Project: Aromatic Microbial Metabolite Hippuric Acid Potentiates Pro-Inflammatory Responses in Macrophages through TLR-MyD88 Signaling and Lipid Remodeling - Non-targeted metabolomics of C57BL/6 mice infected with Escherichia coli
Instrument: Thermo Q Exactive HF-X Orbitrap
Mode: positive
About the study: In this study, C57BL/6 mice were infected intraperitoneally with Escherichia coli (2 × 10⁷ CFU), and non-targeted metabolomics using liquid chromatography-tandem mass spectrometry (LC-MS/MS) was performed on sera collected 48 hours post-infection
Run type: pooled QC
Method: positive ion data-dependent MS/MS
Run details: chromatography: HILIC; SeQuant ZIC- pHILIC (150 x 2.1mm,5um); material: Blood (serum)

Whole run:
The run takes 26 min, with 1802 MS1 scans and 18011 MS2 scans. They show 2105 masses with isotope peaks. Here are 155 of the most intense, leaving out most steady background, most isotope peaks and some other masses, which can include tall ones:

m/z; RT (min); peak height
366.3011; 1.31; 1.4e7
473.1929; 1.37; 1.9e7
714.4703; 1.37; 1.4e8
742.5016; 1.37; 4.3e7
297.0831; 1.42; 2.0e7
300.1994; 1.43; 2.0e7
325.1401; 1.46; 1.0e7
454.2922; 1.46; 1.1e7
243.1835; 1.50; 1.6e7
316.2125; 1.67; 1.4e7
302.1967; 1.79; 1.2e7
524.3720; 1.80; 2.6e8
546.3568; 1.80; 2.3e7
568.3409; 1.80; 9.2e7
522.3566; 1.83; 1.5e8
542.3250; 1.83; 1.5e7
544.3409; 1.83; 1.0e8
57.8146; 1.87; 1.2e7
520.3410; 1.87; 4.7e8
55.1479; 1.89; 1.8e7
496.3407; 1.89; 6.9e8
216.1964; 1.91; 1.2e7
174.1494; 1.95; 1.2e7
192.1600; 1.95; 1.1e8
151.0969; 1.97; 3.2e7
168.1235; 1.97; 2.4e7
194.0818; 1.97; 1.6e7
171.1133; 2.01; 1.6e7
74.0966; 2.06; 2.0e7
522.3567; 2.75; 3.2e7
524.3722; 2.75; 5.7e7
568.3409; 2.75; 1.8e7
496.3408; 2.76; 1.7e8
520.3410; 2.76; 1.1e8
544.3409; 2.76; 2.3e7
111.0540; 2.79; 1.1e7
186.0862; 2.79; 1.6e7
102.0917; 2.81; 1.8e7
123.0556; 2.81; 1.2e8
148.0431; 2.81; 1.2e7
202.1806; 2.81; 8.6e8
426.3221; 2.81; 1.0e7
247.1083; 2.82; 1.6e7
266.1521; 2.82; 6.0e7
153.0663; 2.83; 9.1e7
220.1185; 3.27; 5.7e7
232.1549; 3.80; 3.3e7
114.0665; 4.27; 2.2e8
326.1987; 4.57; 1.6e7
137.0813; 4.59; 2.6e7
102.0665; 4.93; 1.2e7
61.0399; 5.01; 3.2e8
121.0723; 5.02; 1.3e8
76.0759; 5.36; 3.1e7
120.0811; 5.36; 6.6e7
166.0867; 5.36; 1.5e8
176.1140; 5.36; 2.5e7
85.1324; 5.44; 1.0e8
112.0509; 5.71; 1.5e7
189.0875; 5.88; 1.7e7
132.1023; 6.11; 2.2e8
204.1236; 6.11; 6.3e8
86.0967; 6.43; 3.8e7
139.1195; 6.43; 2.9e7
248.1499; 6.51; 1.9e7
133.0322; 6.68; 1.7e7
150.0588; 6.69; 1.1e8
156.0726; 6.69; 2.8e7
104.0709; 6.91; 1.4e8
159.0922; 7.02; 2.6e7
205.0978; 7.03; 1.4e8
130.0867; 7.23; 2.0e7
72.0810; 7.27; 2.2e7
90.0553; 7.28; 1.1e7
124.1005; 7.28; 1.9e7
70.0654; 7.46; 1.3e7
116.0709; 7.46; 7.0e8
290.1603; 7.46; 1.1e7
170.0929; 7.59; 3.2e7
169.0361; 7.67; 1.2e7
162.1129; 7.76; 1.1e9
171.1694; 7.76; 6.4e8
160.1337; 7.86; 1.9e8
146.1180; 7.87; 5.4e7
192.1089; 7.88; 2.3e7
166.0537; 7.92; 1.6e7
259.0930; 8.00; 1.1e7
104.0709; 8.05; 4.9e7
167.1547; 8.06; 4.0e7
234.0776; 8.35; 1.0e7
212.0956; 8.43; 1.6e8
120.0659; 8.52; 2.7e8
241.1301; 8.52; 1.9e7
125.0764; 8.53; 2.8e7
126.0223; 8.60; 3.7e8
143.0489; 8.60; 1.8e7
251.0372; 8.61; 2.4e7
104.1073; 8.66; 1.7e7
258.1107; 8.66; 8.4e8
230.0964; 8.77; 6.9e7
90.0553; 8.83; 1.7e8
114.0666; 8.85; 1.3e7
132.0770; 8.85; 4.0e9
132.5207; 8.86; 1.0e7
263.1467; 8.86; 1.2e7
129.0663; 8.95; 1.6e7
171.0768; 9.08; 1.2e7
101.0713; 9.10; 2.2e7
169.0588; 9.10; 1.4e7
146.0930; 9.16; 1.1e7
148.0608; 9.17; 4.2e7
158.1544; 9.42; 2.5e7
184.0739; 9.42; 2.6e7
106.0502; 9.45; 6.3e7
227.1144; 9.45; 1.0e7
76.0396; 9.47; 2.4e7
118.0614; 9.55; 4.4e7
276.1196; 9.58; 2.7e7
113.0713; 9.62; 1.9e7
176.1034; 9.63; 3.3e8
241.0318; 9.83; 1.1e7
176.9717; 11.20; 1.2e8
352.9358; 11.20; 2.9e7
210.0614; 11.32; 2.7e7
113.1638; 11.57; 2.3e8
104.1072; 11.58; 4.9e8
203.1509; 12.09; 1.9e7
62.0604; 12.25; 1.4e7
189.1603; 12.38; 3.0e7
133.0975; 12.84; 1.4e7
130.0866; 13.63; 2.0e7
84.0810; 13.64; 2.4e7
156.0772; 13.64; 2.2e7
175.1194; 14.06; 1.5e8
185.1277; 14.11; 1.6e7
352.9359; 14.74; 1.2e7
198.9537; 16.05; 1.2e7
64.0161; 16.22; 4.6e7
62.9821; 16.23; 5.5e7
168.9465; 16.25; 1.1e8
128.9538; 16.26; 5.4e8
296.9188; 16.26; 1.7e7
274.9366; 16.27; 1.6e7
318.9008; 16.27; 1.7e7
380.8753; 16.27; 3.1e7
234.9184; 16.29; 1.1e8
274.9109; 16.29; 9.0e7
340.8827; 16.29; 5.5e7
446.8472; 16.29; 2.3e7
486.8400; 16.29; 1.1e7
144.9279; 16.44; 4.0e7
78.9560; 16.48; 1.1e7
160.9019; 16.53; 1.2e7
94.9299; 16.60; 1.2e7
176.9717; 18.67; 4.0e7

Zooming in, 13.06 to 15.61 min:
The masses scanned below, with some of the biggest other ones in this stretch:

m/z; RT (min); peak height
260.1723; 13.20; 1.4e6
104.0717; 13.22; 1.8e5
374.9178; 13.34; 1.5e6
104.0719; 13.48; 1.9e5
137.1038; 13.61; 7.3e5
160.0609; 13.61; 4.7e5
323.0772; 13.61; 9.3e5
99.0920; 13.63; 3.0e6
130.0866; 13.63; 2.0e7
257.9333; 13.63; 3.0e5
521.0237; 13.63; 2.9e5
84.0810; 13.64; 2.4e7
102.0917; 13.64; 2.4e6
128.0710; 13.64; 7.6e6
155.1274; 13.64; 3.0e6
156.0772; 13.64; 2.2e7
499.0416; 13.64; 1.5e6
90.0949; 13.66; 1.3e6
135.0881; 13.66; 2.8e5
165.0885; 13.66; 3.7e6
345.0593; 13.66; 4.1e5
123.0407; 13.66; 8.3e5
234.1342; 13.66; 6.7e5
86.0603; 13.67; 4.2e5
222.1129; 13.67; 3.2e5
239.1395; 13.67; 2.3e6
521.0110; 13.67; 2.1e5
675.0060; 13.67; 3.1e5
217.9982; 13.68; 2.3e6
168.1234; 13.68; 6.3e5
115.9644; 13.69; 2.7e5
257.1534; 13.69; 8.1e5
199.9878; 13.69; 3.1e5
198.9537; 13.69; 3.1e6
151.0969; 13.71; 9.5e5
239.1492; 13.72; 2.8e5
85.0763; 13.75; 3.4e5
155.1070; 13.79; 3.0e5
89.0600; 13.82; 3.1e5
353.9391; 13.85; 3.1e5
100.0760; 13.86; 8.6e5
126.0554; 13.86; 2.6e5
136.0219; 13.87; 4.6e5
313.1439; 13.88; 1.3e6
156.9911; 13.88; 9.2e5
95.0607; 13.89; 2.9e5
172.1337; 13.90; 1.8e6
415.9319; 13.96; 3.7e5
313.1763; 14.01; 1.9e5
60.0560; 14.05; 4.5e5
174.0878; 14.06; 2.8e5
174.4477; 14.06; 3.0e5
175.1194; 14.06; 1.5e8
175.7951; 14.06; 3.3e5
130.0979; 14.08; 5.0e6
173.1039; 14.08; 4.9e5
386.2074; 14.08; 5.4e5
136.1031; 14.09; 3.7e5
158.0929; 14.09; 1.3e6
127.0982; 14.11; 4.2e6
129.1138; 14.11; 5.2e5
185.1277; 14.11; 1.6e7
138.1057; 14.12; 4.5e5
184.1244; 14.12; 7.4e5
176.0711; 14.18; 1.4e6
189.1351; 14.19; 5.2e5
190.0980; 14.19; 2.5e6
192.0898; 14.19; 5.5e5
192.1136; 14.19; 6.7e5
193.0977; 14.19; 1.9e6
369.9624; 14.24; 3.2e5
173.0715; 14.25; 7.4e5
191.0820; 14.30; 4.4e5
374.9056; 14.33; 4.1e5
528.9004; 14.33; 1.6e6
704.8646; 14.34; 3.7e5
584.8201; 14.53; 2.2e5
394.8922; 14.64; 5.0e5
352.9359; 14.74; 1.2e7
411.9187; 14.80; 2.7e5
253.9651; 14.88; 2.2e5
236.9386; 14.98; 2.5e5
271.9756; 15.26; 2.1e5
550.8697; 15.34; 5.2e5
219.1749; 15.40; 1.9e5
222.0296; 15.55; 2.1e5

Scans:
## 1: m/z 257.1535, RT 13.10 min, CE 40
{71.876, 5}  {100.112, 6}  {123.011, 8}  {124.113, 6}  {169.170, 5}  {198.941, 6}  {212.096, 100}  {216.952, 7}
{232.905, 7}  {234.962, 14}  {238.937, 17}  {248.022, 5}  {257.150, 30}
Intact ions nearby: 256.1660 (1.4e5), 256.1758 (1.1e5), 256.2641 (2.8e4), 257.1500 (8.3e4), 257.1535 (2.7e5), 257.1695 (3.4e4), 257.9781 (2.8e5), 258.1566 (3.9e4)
Losses from the precursor: C2H7N to 212.096. Small ions: 100.112 C6H14N+. No formula scored well. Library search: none.

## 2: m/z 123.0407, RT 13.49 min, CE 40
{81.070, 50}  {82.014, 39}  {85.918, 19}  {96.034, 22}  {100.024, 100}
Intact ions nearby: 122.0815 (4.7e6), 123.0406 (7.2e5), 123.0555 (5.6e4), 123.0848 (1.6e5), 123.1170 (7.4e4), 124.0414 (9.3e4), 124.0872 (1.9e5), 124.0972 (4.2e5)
Likely magnesium adduct ion: MgC4H7N2O+. This scan alone may not settle the call. Estimated probability 0.74.

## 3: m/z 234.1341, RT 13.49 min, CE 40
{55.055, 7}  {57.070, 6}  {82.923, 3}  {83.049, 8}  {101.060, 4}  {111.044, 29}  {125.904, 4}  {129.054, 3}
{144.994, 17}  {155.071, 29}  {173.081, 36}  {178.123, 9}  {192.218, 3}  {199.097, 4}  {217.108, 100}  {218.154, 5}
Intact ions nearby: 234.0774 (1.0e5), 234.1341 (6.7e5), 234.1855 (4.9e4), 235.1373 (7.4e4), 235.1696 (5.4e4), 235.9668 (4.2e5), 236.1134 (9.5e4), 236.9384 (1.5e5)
Composition C10H20NO5+; not identified further. Estimated probability 1.00.
Annotated peaks:
  217.108: C10H17O5+ (loss of NH3)
  199.097: C10H15O4+ (loss of H2O + NH3)
  173.081: C8H13O4+ (loss of C2H7NO)
  155.071: C8H11O3+
  111.044: C6H7O2+
  101.060: C5H9O2+
  83.049: C5H7O+
  57.070: C4H9+
  55.055: C4H7+

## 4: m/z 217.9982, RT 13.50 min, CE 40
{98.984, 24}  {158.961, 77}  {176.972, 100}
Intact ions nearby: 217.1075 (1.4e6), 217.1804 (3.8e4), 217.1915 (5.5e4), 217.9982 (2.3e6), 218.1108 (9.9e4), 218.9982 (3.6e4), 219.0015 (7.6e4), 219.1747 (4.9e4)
Best ion formula, uncertain: C3H10NO6P2+. Estimated probability 0.68.
Annotated peaks:
  176.972: CH7O6P2+ (loss of C2H3N)
  158.961: CH5O5P2+ (loss of C2H5NO)

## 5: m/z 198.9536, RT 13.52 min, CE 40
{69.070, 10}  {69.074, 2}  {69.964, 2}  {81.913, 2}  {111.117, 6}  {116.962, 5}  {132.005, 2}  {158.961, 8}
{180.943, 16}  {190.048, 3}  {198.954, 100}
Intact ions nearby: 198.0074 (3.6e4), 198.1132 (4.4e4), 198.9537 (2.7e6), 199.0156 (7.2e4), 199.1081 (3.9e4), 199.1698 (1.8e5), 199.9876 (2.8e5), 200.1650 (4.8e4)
Likely Medronic acid, O=P(O)(O)CP(=O)(O)O (CH6O6P2, [M+Na]+).

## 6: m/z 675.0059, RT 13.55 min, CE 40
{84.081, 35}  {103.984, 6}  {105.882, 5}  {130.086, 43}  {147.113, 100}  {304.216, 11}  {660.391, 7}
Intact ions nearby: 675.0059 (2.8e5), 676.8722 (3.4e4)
Small ions: 147.113 C6H15N2O2+, 130.086 C6H12NO2+, 84.081 C5H10N+. No formula scored well. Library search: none.

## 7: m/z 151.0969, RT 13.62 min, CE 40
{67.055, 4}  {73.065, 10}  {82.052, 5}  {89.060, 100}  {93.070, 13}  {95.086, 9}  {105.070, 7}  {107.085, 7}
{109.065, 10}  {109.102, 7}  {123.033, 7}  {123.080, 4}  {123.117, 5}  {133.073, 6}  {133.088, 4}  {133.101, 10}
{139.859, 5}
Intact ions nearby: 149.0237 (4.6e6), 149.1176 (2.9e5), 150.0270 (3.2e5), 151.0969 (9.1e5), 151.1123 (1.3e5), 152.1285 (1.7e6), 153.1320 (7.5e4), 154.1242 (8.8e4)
Ion C6H15O4+, likely [M+H]+ of C6H14O4; structure open. Estimated probability 0.99.
Annotated peaks:
  89.060: C4H9O2+ (loss of C2H6O2)
  73.065: C4H9O+ (loss of C2H6O3)
  67.055: C5H7+
Candidates for C6H14O4 [M+H]+, with the chance of each:
  Triethylene glycol, OCCOCCOCCO: 0.51
  none of these: 0.49

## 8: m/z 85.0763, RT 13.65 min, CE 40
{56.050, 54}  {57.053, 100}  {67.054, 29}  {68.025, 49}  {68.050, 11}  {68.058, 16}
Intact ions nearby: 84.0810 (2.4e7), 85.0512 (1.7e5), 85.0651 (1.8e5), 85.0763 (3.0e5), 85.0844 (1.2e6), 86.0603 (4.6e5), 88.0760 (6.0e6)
Small ions: 68.050 C4H6N+, 56.050 C3H6N+. No formula scored well. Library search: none. The spectrum may be mixed.

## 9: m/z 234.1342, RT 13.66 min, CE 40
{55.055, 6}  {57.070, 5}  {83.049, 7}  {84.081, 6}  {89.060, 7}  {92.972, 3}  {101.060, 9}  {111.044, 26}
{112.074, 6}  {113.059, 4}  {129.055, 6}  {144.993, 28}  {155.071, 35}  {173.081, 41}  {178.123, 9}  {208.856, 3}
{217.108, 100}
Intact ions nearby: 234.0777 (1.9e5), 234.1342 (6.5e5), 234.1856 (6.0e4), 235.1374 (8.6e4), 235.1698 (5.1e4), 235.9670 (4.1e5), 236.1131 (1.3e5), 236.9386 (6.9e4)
Composition C10H20NO5+; not identified further. Estimated probability 1.00.
Annotated peaks:
  217.108: C10H17O5+ (loss of NH3)
  173.081: C8H13O4+ (loss of C2H7NO)
  155.071: C8H11O3+
  129.055: C6H9O3+
  111.044: C6H7O2+
  101.060: C5H9O2+
  89.060: C4H9O2+
  83.049: C5H7O+
  57.070: C4H9+
  55.055: C4H7+

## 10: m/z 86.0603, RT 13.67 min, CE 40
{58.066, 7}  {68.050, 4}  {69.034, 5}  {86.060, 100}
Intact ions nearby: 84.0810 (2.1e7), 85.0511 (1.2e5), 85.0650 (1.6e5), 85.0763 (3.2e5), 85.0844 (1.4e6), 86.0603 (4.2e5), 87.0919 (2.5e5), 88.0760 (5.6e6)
Tentatively 2-Pyrrolidinone, OC1=NCCC1 (C4H7NO, [M+H]+). This scan alone may not settle the call. Estimated probability 0.62.
Annotated peaks:
  86.060: precursor
  69.034: C4H5O+ (loss of NH3)
  68.050: C4H6N+ (loss of H2O)
  58.066: C3H8N+ (loss of CO)
Candidates, with the chance of each:
  2-Pyrrolidinone, OC1=NCCC1 as [M+H]+: 0.62
  gamma-Aminobutyric acid, NCCCC(=O)O as [M+H-H2O]+: 0.05
  none of these: 0.33

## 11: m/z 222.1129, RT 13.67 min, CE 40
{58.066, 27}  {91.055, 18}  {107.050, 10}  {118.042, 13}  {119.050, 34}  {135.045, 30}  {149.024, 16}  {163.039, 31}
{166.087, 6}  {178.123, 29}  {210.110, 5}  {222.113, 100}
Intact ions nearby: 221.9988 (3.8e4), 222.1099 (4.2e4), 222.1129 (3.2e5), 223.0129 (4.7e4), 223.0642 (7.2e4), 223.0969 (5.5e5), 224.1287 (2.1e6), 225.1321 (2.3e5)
Ion C12H16NO3+, likely [M]+ of C12H16NO3; structure open. Estimated probability 0.76.
Annotated peaks:
  222.113: precursor
  178.123: C11H16NO+ (loss of CO2)
  166.087: C9H12NO2+ (loss of C3H4O)
  163.039: C9H7O3+ (loss of C3H9N)
  149.024: C8H5O3+ (loss of C4H11N)
  135.045: C8H7O2+ (loss of C4H9NO)
  119.050: C8H7O+
  118.042: C8H6O+•
  107.050: C7H7O+
  91.055: C7H7+
  58.066: C3H8N+
Candidates for C12H16NO3 [M]+, with the chance of each:
  C[N+](C)(C)CC(=O)c1ccc(C(=O)O)cc1 (in silico): 0.20
  none of these: 0.80

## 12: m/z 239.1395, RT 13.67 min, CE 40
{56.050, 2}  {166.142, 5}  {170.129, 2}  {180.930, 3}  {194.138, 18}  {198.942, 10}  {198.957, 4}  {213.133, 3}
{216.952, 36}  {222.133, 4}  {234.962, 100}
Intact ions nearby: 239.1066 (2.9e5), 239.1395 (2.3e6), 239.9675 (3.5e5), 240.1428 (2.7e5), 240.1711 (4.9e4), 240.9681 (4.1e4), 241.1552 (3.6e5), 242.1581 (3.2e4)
Composition C12H19N2O3+; not identified further. This ion alone may not settle the call. Some main peaks are unassigned, so the spectrum may be mixed.

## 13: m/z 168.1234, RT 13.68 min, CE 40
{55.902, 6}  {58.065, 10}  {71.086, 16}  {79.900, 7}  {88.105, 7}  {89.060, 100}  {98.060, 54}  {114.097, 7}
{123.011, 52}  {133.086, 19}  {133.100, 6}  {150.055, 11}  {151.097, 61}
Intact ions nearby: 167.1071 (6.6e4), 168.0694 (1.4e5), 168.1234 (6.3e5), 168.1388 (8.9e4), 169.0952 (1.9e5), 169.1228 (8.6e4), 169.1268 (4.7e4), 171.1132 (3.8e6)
Composition C6H18NO4+; not identified further. Estimated probability 1.00. Class: Organooxygen compounds.
Annotated peaks:
  151.097: C6H15O4+ (loss of NH3)
  133.086: C6H13O3+ (loss of H2O + NH3)
  89.060: C4H9O2+
  71.086: C5H11+

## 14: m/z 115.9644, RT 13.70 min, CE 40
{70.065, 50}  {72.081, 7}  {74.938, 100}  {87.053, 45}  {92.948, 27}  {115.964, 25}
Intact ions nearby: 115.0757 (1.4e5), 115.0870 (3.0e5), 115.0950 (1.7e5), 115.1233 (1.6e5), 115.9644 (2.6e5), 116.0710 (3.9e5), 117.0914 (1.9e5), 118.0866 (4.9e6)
Reads as inorganic or metal-containing ion. Estimated probability 0.80. The spectrum may be mixed.

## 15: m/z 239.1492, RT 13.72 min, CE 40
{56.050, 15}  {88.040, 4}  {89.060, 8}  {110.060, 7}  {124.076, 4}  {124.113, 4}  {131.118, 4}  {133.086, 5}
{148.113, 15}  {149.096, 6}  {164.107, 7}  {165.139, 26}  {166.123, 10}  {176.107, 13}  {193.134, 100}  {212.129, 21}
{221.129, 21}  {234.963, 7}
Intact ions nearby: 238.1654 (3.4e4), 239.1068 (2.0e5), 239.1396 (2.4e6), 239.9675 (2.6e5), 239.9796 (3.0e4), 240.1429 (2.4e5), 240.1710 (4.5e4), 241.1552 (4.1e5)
Small ions: 166.123 C10H16NO+, 165.139 C10H17N2+, 110.060 C6H8NO+, 89.060 C4H9O2+, 56.050 C3H6N+. No formula scored well. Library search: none. The spectrum may be mixed.

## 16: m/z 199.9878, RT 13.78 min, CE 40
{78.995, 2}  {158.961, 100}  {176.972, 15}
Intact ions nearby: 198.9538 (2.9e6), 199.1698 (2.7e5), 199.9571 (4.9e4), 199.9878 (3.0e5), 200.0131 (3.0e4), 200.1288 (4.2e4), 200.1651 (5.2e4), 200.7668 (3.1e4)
Best ion formula, uncertain: C3H8NO5P2+. Estimated probability 0.73.
Annotated peaks:
  158.961: CH5O5P2+ (loss of C2H3N)

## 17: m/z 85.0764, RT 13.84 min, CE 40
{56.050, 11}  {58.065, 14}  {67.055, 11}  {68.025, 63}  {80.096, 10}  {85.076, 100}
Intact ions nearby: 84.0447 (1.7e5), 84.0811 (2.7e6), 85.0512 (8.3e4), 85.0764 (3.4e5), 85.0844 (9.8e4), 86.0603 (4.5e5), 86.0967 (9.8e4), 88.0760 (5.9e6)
Losses from the precursor: HCN to 58.065. Small ions: 58.065 C3H8N+, 56.050 C3H6N+. No formula scored well. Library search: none.

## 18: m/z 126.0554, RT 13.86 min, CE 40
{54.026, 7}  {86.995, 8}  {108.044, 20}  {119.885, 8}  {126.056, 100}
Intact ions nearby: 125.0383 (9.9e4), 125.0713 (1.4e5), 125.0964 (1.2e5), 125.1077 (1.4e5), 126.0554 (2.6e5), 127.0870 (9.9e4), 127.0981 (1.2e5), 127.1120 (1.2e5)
Composition C6H8NO2+; not identified further.

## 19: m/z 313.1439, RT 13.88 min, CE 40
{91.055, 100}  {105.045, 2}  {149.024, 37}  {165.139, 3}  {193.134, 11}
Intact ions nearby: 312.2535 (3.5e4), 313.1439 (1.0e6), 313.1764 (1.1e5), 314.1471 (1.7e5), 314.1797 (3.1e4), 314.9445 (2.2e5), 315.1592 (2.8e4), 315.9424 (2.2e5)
[M+H]+ of C19H20O4; probably Benzyl butyl phthalate, CCCCOC(=O)c1ccccc1C(=O)OCc1ccccc1 or a near isomer. Estimated probability 0.86.
Annotated peaks:
  149.024: C8H5O3+
  91.055: C7H7+

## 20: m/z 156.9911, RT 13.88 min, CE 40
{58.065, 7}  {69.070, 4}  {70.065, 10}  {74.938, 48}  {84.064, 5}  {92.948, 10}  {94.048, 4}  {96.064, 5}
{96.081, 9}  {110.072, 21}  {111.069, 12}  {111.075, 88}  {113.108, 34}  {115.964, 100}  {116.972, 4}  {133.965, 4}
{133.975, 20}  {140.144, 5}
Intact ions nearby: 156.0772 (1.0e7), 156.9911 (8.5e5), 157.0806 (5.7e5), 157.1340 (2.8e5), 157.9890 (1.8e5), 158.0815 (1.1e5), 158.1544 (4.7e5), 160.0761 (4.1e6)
No formula scored well. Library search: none. The spectrum may be mixed.

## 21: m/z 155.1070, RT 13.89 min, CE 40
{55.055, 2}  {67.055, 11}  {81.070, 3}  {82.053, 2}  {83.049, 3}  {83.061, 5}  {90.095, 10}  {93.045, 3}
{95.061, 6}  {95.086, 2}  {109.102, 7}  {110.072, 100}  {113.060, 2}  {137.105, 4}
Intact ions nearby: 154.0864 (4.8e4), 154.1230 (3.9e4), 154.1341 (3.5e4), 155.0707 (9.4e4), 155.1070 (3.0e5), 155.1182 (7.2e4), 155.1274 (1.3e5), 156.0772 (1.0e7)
Ion C9H15O2+, likely [M+H]+ of C9H14O2; structure open. The spectrum may be mixed.

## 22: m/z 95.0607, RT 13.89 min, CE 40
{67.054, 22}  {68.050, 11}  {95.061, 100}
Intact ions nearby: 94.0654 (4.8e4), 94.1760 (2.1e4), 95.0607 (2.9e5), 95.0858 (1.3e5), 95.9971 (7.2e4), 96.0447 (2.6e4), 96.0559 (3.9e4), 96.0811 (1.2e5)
Ion C5H7N2+, likely [M+H]+ of C5H6N2; structure open.

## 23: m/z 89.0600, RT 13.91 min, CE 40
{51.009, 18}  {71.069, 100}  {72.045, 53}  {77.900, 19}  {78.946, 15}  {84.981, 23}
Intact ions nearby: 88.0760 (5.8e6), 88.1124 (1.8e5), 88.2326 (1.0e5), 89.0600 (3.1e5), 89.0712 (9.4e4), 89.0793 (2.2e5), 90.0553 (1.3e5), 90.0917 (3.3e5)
Best ion formula, uncertain: C4H9O2+. May be an in-source fragment. The spectrum may be mixed.

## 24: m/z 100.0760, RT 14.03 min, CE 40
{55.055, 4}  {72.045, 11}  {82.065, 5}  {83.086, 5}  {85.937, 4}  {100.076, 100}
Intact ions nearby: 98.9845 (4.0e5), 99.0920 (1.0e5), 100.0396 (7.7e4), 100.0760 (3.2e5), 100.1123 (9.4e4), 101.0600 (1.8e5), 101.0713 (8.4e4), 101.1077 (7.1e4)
Composition C5H10NO+; not identified further. Estimated probability 0.99.
Annotated peaks:
  100.076: precursor
  82.065: C5H8N+ (loss of H2O)
  72.045: C3H6NO+ (loss of C2H4)
  55.055: C4H7+ (loss of CH3NO)

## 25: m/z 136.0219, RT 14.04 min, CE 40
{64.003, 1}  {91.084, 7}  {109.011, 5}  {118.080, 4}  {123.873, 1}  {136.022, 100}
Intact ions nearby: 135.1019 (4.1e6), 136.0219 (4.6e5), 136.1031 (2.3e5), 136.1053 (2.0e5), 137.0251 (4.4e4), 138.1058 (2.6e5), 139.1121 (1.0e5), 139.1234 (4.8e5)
Best ion formula, uncertain: C7H6NS+.

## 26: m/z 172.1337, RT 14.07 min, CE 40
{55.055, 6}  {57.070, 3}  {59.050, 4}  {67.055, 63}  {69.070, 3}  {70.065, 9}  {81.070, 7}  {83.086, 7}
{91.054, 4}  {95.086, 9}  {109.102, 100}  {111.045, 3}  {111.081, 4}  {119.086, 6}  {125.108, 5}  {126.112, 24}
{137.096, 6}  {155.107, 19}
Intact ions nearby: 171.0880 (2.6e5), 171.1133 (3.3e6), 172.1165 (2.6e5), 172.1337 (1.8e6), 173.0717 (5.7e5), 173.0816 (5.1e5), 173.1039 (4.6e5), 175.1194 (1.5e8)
Composition C9H18NO2+; not identified further. Estimated probability 1.00.
Annotated peaks:
  155.107: C9H15O2+ (loss of NH3)
  137.096: C9H13O+ (loss of H2O + NH3)
  119.086: C9H11+ (loss of 2 H2O + NH3)
  109.102: C8H13+ (loss of CH5NO2)
  95.086: C7H11+ (loss of C2H7NO2)
  83.086: C6H11+ (loss of C3H7NO2)
  81.070: C6H9+ (loss of C3H9NO2)
  67.055: C5H7+
  55.055: C4H7+

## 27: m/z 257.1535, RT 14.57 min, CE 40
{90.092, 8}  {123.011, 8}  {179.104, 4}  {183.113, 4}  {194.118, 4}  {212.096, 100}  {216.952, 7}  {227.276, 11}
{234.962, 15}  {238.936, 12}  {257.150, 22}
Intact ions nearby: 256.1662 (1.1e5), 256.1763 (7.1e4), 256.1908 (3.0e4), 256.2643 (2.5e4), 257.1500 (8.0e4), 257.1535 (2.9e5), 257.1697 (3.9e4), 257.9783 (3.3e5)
Losses from the precursor: C2H7N to 212.096. Small ions: 90.092 C4H12NO+. No formula scored well. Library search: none.

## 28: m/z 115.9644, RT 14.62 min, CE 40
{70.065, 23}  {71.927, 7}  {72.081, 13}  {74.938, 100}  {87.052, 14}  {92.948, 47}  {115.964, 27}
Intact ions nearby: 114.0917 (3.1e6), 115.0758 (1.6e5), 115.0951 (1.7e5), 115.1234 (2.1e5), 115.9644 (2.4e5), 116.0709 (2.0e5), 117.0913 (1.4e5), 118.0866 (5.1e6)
Reads as inorganic or metal-containing ion. Estimated probability 0.80. The spectrum may be mixed.

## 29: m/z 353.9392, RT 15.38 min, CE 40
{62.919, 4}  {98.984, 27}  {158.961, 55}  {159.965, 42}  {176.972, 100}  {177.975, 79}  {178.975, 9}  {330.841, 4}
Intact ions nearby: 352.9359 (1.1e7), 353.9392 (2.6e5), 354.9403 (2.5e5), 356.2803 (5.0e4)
Reads as inorganic or metal-containing ion. Estimated probability 0.80.

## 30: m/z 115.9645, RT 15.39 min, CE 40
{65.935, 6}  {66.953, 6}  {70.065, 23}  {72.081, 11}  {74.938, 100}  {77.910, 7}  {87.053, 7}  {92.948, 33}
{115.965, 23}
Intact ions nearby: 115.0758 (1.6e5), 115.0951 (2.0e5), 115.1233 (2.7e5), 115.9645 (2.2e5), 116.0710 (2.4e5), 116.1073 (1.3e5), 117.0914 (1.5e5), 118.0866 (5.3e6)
Reads as inorganic or metal-containing ion. Estimated probability 0.80. The spectrum may be mixed.

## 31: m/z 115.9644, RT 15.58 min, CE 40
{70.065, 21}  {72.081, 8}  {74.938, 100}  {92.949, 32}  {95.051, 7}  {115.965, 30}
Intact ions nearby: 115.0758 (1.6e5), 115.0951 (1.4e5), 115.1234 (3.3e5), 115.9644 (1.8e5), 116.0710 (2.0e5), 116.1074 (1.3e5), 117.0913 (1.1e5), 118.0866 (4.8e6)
Reads as inorganic or metal-containing ion. Estimated probability 0.80. The spectrum may be mixed.

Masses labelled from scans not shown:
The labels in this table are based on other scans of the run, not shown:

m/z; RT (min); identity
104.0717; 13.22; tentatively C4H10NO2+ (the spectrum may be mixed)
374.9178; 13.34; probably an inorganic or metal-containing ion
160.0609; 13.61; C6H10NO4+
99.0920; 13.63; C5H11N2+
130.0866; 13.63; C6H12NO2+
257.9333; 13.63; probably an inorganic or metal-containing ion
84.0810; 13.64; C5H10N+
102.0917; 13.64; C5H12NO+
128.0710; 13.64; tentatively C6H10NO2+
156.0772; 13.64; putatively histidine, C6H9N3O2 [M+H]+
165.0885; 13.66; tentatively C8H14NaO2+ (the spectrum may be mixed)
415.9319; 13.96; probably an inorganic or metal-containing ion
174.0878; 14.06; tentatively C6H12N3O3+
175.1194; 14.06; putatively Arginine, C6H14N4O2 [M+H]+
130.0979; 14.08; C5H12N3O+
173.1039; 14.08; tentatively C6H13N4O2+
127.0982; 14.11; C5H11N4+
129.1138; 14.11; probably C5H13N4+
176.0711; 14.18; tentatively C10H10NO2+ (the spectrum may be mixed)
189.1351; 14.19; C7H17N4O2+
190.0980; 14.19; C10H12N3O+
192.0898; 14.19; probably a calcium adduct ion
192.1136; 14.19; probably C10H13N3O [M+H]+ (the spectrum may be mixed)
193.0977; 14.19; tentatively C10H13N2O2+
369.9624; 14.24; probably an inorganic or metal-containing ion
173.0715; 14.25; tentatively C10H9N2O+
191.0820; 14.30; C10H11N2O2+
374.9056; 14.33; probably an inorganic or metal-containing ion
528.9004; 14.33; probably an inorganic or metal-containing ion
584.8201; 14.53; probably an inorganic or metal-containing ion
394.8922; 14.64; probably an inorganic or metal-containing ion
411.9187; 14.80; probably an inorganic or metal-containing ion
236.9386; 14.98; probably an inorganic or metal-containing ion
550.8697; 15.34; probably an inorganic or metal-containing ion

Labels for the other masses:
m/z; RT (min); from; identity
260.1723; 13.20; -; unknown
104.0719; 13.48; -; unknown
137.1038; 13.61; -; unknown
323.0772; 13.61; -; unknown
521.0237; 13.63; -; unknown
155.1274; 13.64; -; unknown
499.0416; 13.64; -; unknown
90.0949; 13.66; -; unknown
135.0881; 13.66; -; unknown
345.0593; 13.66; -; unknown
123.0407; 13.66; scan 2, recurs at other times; probably a magnesium adduct ion (perhaps background, or a peak's tail)
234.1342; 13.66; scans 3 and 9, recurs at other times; C10H20NO5+ (perhaps background, or a peak's tail)
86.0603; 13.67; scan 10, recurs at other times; tentatively 2-Pyrrolidinone, C4H7NO [M+H]+ (perhaps background, or a peak's tail)
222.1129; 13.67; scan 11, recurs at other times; probably C12H16NO3 [M]+ (perhaps background, or a peak's tail)
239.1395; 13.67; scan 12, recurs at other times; probably C12H19N2O3+ (the spectrum may be mixed) (perhaps background, or a peak's tail)
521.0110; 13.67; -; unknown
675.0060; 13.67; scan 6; unknown
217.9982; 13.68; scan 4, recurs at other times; tentatively C3H10NO6P2+ (perhaps background, or a peak's tail)
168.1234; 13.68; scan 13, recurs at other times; C6H18NO4+ (perhaps background, or a peak's tail)
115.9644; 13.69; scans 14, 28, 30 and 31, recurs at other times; probably an inorganic or metal-containing ion (perhaps background, or a peak's tail)
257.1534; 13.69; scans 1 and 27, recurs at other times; unknown (perhaps background, or a peak's tail)
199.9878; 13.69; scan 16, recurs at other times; tentatively C3H8NO5P2+ (perhaps background, or a peak's tail)
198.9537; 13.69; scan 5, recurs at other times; likely Medronic acid, CH6O6P2 [M+Na]+ (perhaps background, or a peak's tail)
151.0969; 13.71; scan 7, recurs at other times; probably C6H14O4 [M+H]+ (perhaps background, or a peak's tail)
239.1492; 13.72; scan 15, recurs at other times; unknown (perhaps background, or a peak's tail)
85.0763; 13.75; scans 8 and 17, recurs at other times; unknown (perhaps background, or a peak's tail)
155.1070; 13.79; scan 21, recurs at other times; probably C9H14O2 [M+H]+ (the spectrum may be mixed) (perhaps background, or a peak's tail)
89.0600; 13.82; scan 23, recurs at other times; tentatively C4H9O2+ (the spectrum may be mixed) (perhaps background, or a peak's tail)
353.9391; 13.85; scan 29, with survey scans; probably an isotope peak of 352.9359
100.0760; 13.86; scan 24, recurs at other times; C5H10NO+ (perhaps background, or a peak's tail)
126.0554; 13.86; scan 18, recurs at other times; probably C6H8NO2+ (perhaps background, or a peak's tail)
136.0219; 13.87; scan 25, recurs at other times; tentatively C7H6NS+ (perhaps background, or a peak's tail)
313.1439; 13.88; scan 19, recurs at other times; likely Benzyl butyl phthalate or an isomer, C19H20O4 [M+H]+, usually a lab contaminant (perhaps background, or a peak's tail)
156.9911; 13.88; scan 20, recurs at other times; unknown (perhaps background, or a peak's tail)
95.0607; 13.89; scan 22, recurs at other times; probably C5H6N2 [M+H]+ (perhaps background, or a peak's tail)
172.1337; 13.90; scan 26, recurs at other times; C9H18NO2+ (perhaps background, or a peak's tail)
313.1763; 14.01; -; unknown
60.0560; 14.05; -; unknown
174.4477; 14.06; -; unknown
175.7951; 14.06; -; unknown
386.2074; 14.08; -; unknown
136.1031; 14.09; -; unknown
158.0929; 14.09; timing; probably [M+H-NH3]+ of the molecule that gives 175.1194 (putatively Arginine)
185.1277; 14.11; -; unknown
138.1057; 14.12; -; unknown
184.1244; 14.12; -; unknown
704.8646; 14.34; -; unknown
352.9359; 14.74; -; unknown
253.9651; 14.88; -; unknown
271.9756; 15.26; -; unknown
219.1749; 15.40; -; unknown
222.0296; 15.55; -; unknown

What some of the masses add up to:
- At 14.06 min, 2 masses probably come from one molecule, putatively Arginine (C6H14N4O2): 175.1194 [M+H]+ and 158.0929 [M+H-NH3]+.